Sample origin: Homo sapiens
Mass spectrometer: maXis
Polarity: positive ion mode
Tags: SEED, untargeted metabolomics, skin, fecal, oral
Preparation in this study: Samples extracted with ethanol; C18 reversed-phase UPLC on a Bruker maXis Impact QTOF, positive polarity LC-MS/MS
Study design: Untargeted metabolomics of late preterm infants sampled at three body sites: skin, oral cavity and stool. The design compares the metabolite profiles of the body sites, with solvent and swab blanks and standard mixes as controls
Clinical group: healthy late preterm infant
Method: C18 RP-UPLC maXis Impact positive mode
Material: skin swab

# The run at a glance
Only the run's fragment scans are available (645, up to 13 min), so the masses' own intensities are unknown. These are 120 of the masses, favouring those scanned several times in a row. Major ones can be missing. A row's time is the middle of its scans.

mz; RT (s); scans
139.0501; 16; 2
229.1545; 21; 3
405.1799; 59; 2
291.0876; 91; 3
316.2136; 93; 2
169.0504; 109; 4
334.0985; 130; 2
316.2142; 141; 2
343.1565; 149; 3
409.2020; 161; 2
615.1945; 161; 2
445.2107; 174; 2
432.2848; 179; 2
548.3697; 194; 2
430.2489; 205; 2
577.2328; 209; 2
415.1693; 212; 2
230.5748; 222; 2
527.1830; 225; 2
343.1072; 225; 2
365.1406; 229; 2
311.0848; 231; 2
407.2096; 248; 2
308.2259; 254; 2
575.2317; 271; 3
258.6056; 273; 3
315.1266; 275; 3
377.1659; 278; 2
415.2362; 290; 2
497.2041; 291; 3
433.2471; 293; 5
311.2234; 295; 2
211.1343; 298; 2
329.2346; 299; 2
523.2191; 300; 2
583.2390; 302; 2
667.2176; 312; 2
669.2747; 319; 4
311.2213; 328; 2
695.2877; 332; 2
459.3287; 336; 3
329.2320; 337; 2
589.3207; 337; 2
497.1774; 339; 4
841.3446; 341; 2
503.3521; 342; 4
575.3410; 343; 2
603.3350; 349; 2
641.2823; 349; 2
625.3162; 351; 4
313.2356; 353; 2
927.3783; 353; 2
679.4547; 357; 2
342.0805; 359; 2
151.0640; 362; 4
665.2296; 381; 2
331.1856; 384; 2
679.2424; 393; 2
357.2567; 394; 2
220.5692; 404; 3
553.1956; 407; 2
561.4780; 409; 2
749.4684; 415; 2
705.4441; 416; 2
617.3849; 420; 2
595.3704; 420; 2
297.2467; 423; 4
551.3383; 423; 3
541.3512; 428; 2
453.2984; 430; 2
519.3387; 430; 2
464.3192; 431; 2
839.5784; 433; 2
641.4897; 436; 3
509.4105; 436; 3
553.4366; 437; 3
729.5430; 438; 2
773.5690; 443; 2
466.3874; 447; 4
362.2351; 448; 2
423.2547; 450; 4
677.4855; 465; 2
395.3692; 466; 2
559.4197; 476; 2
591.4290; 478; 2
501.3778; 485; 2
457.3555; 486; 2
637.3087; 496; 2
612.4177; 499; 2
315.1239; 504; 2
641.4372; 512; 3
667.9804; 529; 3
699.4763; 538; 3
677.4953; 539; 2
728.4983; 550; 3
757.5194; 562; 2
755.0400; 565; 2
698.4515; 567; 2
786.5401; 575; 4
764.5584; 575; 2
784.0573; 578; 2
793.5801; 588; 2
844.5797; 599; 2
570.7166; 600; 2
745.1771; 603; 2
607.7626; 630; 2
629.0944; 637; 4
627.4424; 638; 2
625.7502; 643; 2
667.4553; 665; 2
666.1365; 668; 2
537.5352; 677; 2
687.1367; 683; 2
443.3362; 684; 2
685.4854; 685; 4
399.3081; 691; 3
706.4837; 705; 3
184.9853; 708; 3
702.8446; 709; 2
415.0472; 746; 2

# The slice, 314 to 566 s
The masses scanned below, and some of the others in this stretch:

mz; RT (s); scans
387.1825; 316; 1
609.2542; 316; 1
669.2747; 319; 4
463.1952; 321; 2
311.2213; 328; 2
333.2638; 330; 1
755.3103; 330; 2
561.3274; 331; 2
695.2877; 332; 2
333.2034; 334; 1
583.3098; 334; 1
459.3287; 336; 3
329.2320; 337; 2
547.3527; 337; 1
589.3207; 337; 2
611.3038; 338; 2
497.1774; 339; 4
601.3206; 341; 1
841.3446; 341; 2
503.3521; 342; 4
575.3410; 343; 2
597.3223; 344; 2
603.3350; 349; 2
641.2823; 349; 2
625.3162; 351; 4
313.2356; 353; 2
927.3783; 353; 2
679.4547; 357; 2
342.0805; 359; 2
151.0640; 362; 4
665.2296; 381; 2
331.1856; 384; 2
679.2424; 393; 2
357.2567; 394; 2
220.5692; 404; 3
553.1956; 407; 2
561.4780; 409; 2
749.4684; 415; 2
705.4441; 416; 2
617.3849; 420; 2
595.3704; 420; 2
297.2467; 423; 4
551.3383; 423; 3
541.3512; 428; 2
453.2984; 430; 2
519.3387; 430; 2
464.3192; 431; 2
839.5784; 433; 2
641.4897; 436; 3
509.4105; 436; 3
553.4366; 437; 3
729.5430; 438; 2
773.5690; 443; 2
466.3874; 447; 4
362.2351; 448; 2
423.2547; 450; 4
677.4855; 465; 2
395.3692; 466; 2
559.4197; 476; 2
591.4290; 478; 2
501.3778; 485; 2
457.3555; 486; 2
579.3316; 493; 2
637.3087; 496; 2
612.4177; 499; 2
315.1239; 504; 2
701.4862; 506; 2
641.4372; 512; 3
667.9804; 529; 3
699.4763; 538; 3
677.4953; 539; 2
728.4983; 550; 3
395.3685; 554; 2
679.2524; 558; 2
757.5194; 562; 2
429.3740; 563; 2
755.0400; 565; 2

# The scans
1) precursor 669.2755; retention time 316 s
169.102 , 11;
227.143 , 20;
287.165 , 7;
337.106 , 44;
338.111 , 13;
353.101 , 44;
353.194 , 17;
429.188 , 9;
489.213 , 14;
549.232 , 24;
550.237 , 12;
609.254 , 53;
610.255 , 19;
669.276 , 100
Tentative composition C30H46NaO15+. Estimated probability 0.69.
Annotated peaks:
  669.276 C30H46NaO15+ (precursor)
  609.254 C28H42NaO13+
  489.213 C24H34NaO9+
  429.188 C22H30NaO7+
  169.102 C13H13+

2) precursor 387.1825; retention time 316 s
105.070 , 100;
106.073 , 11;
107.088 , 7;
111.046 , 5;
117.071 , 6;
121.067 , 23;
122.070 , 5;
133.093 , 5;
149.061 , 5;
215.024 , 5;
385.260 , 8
Likely formula C22H26O6 ([M+H]+, ion C22H27O6+). Estimated probability 0.89.
Annotated peaks:
  149.061 C9H9O2+
  121.067 C8H9O+
  117.071 C9H9+
  111.046 C6H7O2+
  105.070 C8H9+
Ranked candidates for C22H26O6 [M+H]+:
  Cc1ccc(C2OC3COC(c4ccc(C)cc4)OC3C(C(O)CO)O2)cc1, p=51%
  Cc1ccc(C2OCC(C3OC(c4ccc(C)cc4)OC3C(O)CO)O2)cc1, p=5%
  Cc1ccc(C2OCC(C(O)C(O)C3COC(c4ccc(C)cc4)O3)O2)cc1, p=4%
  none of these, p=40%

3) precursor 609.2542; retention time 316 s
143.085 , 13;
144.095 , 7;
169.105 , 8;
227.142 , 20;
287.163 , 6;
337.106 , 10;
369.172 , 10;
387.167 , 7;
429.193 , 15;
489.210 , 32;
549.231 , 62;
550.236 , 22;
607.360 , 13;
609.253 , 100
Likely formula C28H42O13 ([M+Na]+, ion C28H42NaO13+). This scan alone may not settle the call. Estimated probability 0.88.
Annotated peaks:
  609.253 C28H42NaO13+ (precursor)
  549.231 C26H38NaO11+
  429.193 C22H30NaO7+

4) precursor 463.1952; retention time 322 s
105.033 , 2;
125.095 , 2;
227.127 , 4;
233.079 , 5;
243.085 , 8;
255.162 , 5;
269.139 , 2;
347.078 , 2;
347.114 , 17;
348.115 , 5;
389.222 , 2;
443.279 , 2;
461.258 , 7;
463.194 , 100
Tentative composition C22H32NaO9+. This scan alone may not settle the call. Estimated probability 0.88.
Annotated peaks:
  463.194 C22H32NaO9+ (precursor)
  347.114 C16H20NaO7+
  347.078 C15H16NaO8+
  255.162 C14H23O4+
  105.033 C7H5O+

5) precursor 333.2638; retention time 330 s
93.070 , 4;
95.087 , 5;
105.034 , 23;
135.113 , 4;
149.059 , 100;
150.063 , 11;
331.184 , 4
The ion is C18H37O5+. This scan alone may not settle the call.

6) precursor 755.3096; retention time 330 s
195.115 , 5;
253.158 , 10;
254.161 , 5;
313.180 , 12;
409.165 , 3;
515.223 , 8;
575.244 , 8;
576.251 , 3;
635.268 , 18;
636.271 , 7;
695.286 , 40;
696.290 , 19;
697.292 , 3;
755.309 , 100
Tentative composition C34H52NaO17+. Estimated probability 0.67.
Annotated peaks:
  755.309 C34H52NaO17+ (precursor)
  695.286 C32H48NaO15+
  575.244 C28H40NaO11+
  515.223 C26H36NaO9+

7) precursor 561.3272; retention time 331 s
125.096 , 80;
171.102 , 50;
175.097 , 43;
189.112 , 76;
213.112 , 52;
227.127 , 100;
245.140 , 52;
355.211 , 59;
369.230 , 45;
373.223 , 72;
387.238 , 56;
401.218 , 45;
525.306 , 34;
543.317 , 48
Tentative composition C28H49O11+.
Annotated peaks:
  543.317 C28H47O10+
  525.306 C28H45O9+
  401.218 C20H33O8+
  387.238 C20H35O7+
  373.223 C19H33O7+
  369.230 C20H33O6+
  355.211 C19H31O6+
  245.140 C12H21O5+
  227.127 C12H19O4+
  213.112 C11H17O4+
  189.112 C9H17O4+
  175.097 C8H15O4+
  171.102 C9H15O3+
  125.096 C8H13O+

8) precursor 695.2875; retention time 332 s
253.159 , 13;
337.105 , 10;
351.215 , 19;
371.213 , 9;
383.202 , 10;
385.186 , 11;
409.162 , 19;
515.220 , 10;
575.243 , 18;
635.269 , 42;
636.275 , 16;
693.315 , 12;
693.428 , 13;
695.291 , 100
Likely formula C32H48O15 ([M+Na]+, ion C32H48NaO15+). This scan alone may not settle the call. Estimated probability 0.75.
Annotated peaks:
  695.291 C32H48NaO15+ (precursor)
  635.269 C30H44NaO13+
  515.220 C26H36NaO9+
  409.162 C22H26NaO6+
  383.202 C18H32NaO7+

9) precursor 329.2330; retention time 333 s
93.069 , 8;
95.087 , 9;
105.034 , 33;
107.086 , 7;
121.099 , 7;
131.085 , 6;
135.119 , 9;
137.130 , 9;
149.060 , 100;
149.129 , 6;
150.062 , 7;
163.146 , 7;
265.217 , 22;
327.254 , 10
Tentative composition C18H33O5+. This ion alone may not settle the call. Estimated probability 0.77.
Annotated peaks:
  265.217 C17H29O2+
  149.060 C9H9O2+
  135.119 C10H15+
  131.085 C10H11+
  107.086 C8H11+
  105.034 C7H5O+
  95.087 C7H11+
  93.069 C7H9+

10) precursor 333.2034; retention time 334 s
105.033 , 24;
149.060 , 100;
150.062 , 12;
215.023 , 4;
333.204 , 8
Tentative composition C20H29O4+. This scan alone may not settle the call. Estimated probability 0.79.
Annotated peaks:
  333.204 C20H29O4+ (precursor)
  149.060 C9H9O2+
  105.033 C7H5O+

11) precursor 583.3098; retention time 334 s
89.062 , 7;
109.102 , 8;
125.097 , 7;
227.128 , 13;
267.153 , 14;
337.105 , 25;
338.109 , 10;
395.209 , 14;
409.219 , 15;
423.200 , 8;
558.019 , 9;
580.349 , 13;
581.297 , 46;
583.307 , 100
Tentative composition C28H48NaO11+. This scan alone may not settle the call.

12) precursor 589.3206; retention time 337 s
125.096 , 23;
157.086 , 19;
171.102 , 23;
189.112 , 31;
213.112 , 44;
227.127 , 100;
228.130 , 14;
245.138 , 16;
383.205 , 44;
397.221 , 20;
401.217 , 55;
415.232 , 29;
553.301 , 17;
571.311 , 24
Tentative composition C29H49O12+.
Annotated peaks:
  571.311 C29H47O11+
  553.301 C29H45O10+
  415.232 C21H35O8+
  401.217 C20H33O8+
  397.221 C21H33O7+
  383.205 C20H31O7+
  245.138 C12H21O5+
  227.127 C12H19O4+
  213.112 C11H17O4+
  189.112 C9H17O4+
  171.102 C9H15O3+
  157.086 C8H13O3+
  125.096 C8H13O+

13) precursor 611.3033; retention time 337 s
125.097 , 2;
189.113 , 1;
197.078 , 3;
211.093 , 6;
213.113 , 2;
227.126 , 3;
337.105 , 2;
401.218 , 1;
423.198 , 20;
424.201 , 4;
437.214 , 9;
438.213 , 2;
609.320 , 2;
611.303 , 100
Tentative composition C29H48NaO12+.
Annotated peaks:
  611.303 C29H48NaO12+ (precursor)
  213.113 C11H17O4+
  211.093 C9H16NaO4+
  197.078 C8H14NaO4+
  189.113 C9H17O4+
  125.097 C8H13O+

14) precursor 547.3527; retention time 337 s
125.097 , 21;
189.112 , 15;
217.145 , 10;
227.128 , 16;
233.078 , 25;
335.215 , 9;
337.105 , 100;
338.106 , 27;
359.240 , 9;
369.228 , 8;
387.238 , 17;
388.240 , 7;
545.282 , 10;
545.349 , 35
Tentative composition C28H51O10+. This scan alone may not settle the call.

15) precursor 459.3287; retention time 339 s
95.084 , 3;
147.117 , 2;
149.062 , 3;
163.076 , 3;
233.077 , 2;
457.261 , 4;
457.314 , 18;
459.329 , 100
Tentative formulas, best first: C23H48NaO7+, score 0.10.

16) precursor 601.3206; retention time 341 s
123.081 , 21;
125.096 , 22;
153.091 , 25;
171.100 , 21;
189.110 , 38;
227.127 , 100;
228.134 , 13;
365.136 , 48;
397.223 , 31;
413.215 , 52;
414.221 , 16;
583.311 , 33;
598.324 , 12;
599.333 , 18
Likely formula C30H48O12 ([M+H]+, ion C30H49O12+). Estimated probability 0.70.
Annotated peaks:
  583.311 C30H47O11+
  413.215 C21H33O8+
  397.223 C21H33O7+
  227.127 C12H19O4+
  189.110 C9H17O4+
  171.100 C9H15O3+
  153.091 C9H13O2+
  125.096 C8H13O+
  123.081 C8H11O+

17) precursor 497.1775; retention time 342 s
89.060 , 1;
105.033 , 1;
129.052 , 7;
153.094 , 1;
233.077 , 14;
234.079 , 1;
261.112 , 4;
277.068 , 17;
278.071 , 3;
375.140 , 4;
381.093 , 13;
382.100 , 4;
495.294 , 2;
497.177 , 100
Likely formula C25H30O9 ([M+Na]+, ion C25H30NaO9+). Estimated probability 0.89.
Annotated peaks:
  497.177 C25H30NaO9+ (precursor)
  381.093 C19H18NaO7+
  233.077 C11H14NaO4+
  129.052 C4H10NaO3+
  89.060 C4H9O2+

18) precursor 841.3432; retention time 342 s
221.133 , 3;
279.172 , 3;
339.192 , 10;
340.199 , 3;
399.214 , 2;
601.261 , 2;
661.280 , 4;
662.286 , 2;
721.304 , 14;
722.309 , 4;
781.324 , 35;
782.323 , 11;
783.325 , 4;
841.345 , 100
Mass differences fit C2H4O2 to 781.324, C6H12O6 to 661.280.

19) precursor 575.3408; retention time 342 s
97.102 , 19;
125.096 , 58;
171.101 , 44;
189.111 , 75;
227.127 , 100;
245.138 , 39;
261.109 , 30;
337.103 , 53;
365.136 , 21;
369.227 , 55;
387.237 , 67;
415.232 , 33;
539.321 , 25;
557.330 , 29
Tentative composition C29H51O11+.
Annotated peaks:
  557.330 C29H49O10+
  539.321 C29H47O9+
  415.232 C21H35O8+
  387.237 C20H35O7+
  369.227 C20H33O6+
  245.138 C12H21O5+
  227.127 C12H19O4+
  189.111 C9H17O4+
  171.101 C9H15O3+
  125.096 C8H13O+
  97.102 C7H13+

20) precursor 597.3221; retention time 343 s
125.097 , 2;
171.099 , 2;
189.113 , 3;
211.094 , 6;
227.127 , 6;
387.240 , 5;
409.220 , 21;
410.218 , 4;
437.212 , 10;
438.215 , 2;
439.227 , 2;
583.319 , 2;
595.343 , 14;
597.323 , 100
Tentative composition C29H50NaO11+.
Annotated peaks:
  597.323 C29H50NaO11+ (precursor)
  439.227 C21H36NaO8+
  437.212 C21H34NaO8+
  211.094 C9H16NaO4+
  189.113 C9H17O4+
  171.099 C7H16NaO3+
  125.097 C8H13O+

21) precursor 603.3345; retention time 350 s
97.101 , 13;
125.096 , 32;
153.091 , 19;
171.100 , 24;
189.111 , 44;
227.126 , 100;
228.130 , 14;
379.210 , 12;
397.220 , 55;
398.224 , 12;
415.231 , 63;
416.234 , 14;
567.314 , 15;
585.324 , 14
Tentative composition C30H51O12+.
Annotated peaks:
  585.324 C30H49O11+
  567.314 C30H47O10+
  415.231 C21H35O8+
  397.220 C21H33O7+
  379.210 C21H31O6+
  227.126 C12H19O4+
  189.111 C9H17O4+
  171.100 C9H15O3+
  153.091 C9H13O2+
  125.096 C8H13O+
  97.101 C7H13+

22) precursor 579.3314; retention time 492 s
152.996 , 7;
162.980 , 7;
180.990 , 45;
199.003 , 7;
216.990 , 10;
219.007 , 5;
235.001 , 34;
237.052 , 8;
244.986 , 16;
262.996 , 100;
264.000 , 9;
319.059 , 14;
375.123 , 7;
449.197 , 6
Likely formula C28H51O10P ([M+H]+, ion C28H52O10P+). This scan alone may not settle the call. Estimated probability 0.77.
Annotated peaks:
  449.197 C20H34O9P+
  244.986 C8H6O7P+
  237.052 C8H14O6P+
  216.990 C7H6O6P+
  180.990 C4H6O6P+
  162.980 C4H4O5P+
  152.996 C3H6O5P+
Ranked candidates for C28H51O10P [M+H]+:
  CCCCOC(=O)CC(C(=O)OCCCC)P(=O)(OCCCC)C(CC(=O)OCCCC)C(=O)OCCCC (in silico), p=13%
  none of these, p=87%

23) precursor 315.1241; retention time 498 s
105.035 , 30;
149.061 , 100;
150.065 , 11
[M+H]+ of C18H18O5; probably Diethylene glycol dibenzoate, O=C(OCCOCCOC(=O)c1ccccc1)c1ccccc1 or a near isomer. Estimated probability 0.89.
Annotated peaks:
  149.061 C9H9O2+
  105.035 C7H5O+
Ranked candidates for C18H18O5 [M+H]+:
  Diethylene glycol dibenzoate, O=C(OCCOCCOC(=O)c1ccccc1)c1ccccc1, p=45%
  none of these, p=55%

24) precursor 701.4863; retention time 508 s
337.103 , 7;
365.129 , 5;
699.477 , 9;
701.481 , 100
Tentative composition C36H70NaO11+. This scan alone may not settle the call.

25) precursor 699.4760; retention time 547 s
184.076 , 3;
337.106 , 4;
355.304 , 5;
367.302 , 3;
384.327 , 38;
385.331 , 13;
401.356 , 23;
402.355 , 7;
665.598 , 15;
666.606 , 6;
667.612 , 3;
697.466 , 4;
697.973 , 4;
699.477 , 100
Tentatively the lipid PC 30:4 (C38H68NO8P, [M+H]+). What was isolated is the M+1 isotope of that ion. Estimated probability 0.56.

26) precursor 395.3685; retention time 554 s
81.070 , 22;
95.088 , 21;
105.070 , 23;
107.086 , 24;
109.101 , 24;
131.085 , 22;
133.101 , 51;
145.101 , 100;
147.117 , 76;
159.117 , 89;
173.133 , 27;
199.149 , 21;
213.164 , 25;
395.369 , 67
Tentative composition C29H47+. Estimated probability 0.88. Class: Steroids and steroid derivatives.
Annotated peaks:
  395.369 C29H47+ (precursor)
  213.164 C16H21+
  199.149 C15H19+
  173.133 C13H17+
  159.117 C12H15+
  147.117 C11H15+
  145.101 C11H13+
  133.101 C10H13+
  131.085 C10H11+
  109.101 C8H13+
  107.086 C8H11+
  105.070 C8H9+
  81.070 C6H9+
Ranked candidates:
  Ikshusterol, CCC(CCC(C)C1CCC2C3C(O)C=C4CC(O)CCC4(C)C3CCC12C)C(C)C as [M+H-2H2O]+, p=19%
  Stigmast-4-ene-3,6-diol, CCC(CCC(C)C1CCC2C3CC(O)C4=CC(O)CCC4(C)C3CCC12C)C(C)C as [M+H-2H2O]+, p=4%
  CCC(CCC(C)C1CCC2C3C=CC4=CC=CCC4(C)C3CCC12C)C(C)C as [M+H]+, p=4%
  none of these, p=73%

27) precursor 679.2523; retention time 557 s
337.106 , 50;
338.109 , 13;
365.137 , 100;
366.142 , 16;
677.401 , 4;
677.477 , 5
Tentative formulas, best first: C40H39O10+, score 0.16.

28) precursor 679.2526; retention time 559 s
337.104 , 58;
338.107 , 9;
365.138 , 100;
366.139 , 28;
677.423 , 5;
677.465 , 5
Tentative formulas, best first: C40H39O10+, score 0.17.

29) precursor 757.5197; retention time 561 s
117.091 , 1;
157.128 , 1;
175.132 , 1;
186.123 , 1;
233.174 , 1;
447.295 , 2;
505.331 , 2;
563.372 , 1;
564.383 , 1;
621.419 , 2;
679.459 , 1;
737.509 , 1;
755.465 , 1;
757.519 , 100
Tentative composition C42H75N2NaO6P+. This ion alone may not settle the call.

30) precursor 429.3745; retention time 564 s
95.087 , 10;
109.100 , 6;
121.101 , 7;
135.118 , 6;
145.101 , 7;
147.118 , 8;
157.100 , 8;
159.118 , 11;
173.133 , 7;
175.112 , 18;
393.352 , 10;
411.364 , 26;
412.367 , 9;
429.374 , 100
Tentatively CCC(CCC(C)C1CCC2C3C(=O)C=C4CC(O)CCC4(C)C3CCC12C)C(C)C or a related isomer (C29H48O2, [M+H]+). Estimated probability 0.50. Class: Steroids and steroid derivatives.
Annotated peaks:
  429.374 C29H49O2+ (precursor)
  411.364 C29H47O+
  393.352 C29H45+
  175.112 C12H15O+
  173.133 C13H17+
  159.118 C12H15+
  157.100 C12H13+
  147.118 C11H15+
  145.101 C11H13+
  135.118 C10H15+
  121.101 C9H13+
  109.100 C8H13+
  95.087 C7H11+
Ranked candidates for C29H48O2 [M+H]+:
  CCC(CCC(C)C1CCC2C3C(=O)C=C4CC(O)CCC4(C)C3CCC12C)C(C)C, p=24%
  6alpha-hydroxystigmast-4-en-3-one, CCC(CCC(C)C1CCC2C3CC(O)C4=CC(=O)CCC4(C)C3CCC12C)C(C)C, p=10%
  CCC(CCC(C)C1CCC2C3C(C=O)=C4CC(O)CCC4(C)C3CCC12C)C(C)C, p=5%
  none of these, p=61%

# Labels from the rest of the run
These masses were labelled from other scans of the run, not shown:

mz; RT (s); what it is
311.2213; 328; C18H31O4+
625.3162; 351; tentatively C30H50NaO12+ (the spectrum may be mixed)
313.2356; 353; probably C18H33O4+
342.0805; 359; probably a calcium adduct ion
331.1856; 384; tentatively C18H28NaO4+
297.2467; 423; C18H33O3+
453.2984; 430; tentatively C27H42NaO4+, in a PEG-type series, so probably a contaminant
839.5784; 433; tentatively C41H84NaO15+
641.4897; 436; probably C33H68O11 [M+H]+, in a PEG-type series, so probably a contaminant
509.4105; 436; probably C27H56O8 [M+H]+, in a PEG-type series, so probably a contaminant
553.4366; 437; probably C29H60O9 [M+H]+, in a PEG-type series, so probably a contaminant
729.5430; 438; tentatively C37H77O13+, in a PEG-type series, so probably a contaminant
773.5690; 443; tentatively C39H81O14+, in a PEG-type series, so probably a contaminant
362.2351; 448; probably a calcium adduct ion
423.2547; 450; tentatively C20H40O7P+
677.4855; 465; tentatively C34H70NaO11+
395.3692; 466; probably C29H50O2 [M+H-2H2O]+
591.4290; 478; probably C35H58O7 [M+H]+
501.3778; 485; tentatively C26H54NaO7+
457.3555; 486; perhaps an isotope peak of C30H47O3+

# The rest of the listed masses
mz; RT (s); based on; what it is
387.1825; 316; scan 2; probably C22H26O6 [M+H]+
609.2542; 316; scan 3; probably C28H42O13 [M+Na]+
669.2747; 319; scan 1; tentatively C30H46NaO15+
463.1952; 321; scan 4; tentatively C22H32NaO9+
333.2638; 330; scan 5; probably C18H37O5+
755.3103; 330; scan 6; tentatively C34H52NaO17+
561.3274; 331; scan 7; tentatively C28H49O11+
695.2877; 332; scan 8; probably C32H48O15 [M+Na]+
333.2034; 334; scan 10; tentatively C20H29O4+
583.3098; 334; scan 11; tentatively C28H48NaO11+
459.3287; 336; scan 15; unknown
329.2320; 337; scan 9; tentatively C18H33O5+
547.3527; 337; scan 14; tentatively C28H51O10+
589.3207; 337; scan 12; tentatively C29H49O12+
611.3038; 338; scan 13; tentatively C29H48NaO12+
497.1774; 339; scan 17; probably C25H30O9 [M+Na]+
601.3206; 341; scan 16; probably C30H48O12 [M+H]+
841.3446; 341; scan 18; unknown
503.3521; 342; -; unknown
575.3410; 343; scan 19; tentatively C29H51O11+
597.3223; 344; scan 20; tentatively C29H50NaO11+
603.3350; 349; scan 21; tentatively C30H51O12+
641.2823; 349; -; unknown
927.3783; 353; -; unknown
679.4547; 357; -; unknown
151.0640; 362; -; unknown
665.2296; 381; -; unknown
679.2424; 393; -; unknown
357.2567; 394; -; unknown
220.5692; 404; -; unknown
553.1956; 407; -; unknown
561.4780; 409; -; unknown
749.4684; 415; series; probably an ethoxylated polymer, in a series with steps of C2H4O
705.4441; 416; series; probably an ethoxylated polymer, in a series with steps of C2H4O
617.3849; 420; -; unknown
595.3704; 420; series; probably an ethoxylated polymer, in a series with steps of C2H4O
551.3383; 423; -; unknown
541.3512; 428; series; probably an ethoxylated polymer, in a series with steps of C2H4O
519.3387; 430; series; probably an ethoxylated polymer, in a series with steps of C2H4O
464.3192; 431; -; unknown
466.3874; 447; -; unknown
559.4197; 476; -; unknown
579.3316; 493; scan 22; probably C28H51O10P [M+H]+
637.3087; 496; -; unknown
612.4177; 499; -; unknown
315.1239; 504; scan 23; likely Diethylene glycol dibenzoate or an isomer, C18H18O5 [M+H]+, usually a lab contaminant
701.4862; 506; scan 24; tentatively C36H70NaO11+
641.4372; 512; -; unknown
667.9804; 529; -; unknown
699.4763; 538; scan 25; perhaps an isotope peak of C38H69NO8P+
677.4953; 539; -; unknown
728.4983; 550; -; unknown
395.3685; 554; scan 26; tentatively C29H47+
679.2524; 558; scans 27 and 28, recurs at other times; unknown (perhaps background, or a peak's tail)
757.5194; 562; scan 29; tentatively C42H75N2NaO6P+
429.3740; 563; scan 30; tentatively CCC(CCC(C)C1CCC2C3C(=O)C=C4CC(O)CCC4(C)C3CCC12C)C(C)C or an isomer, C29H48O2 [M+H]+
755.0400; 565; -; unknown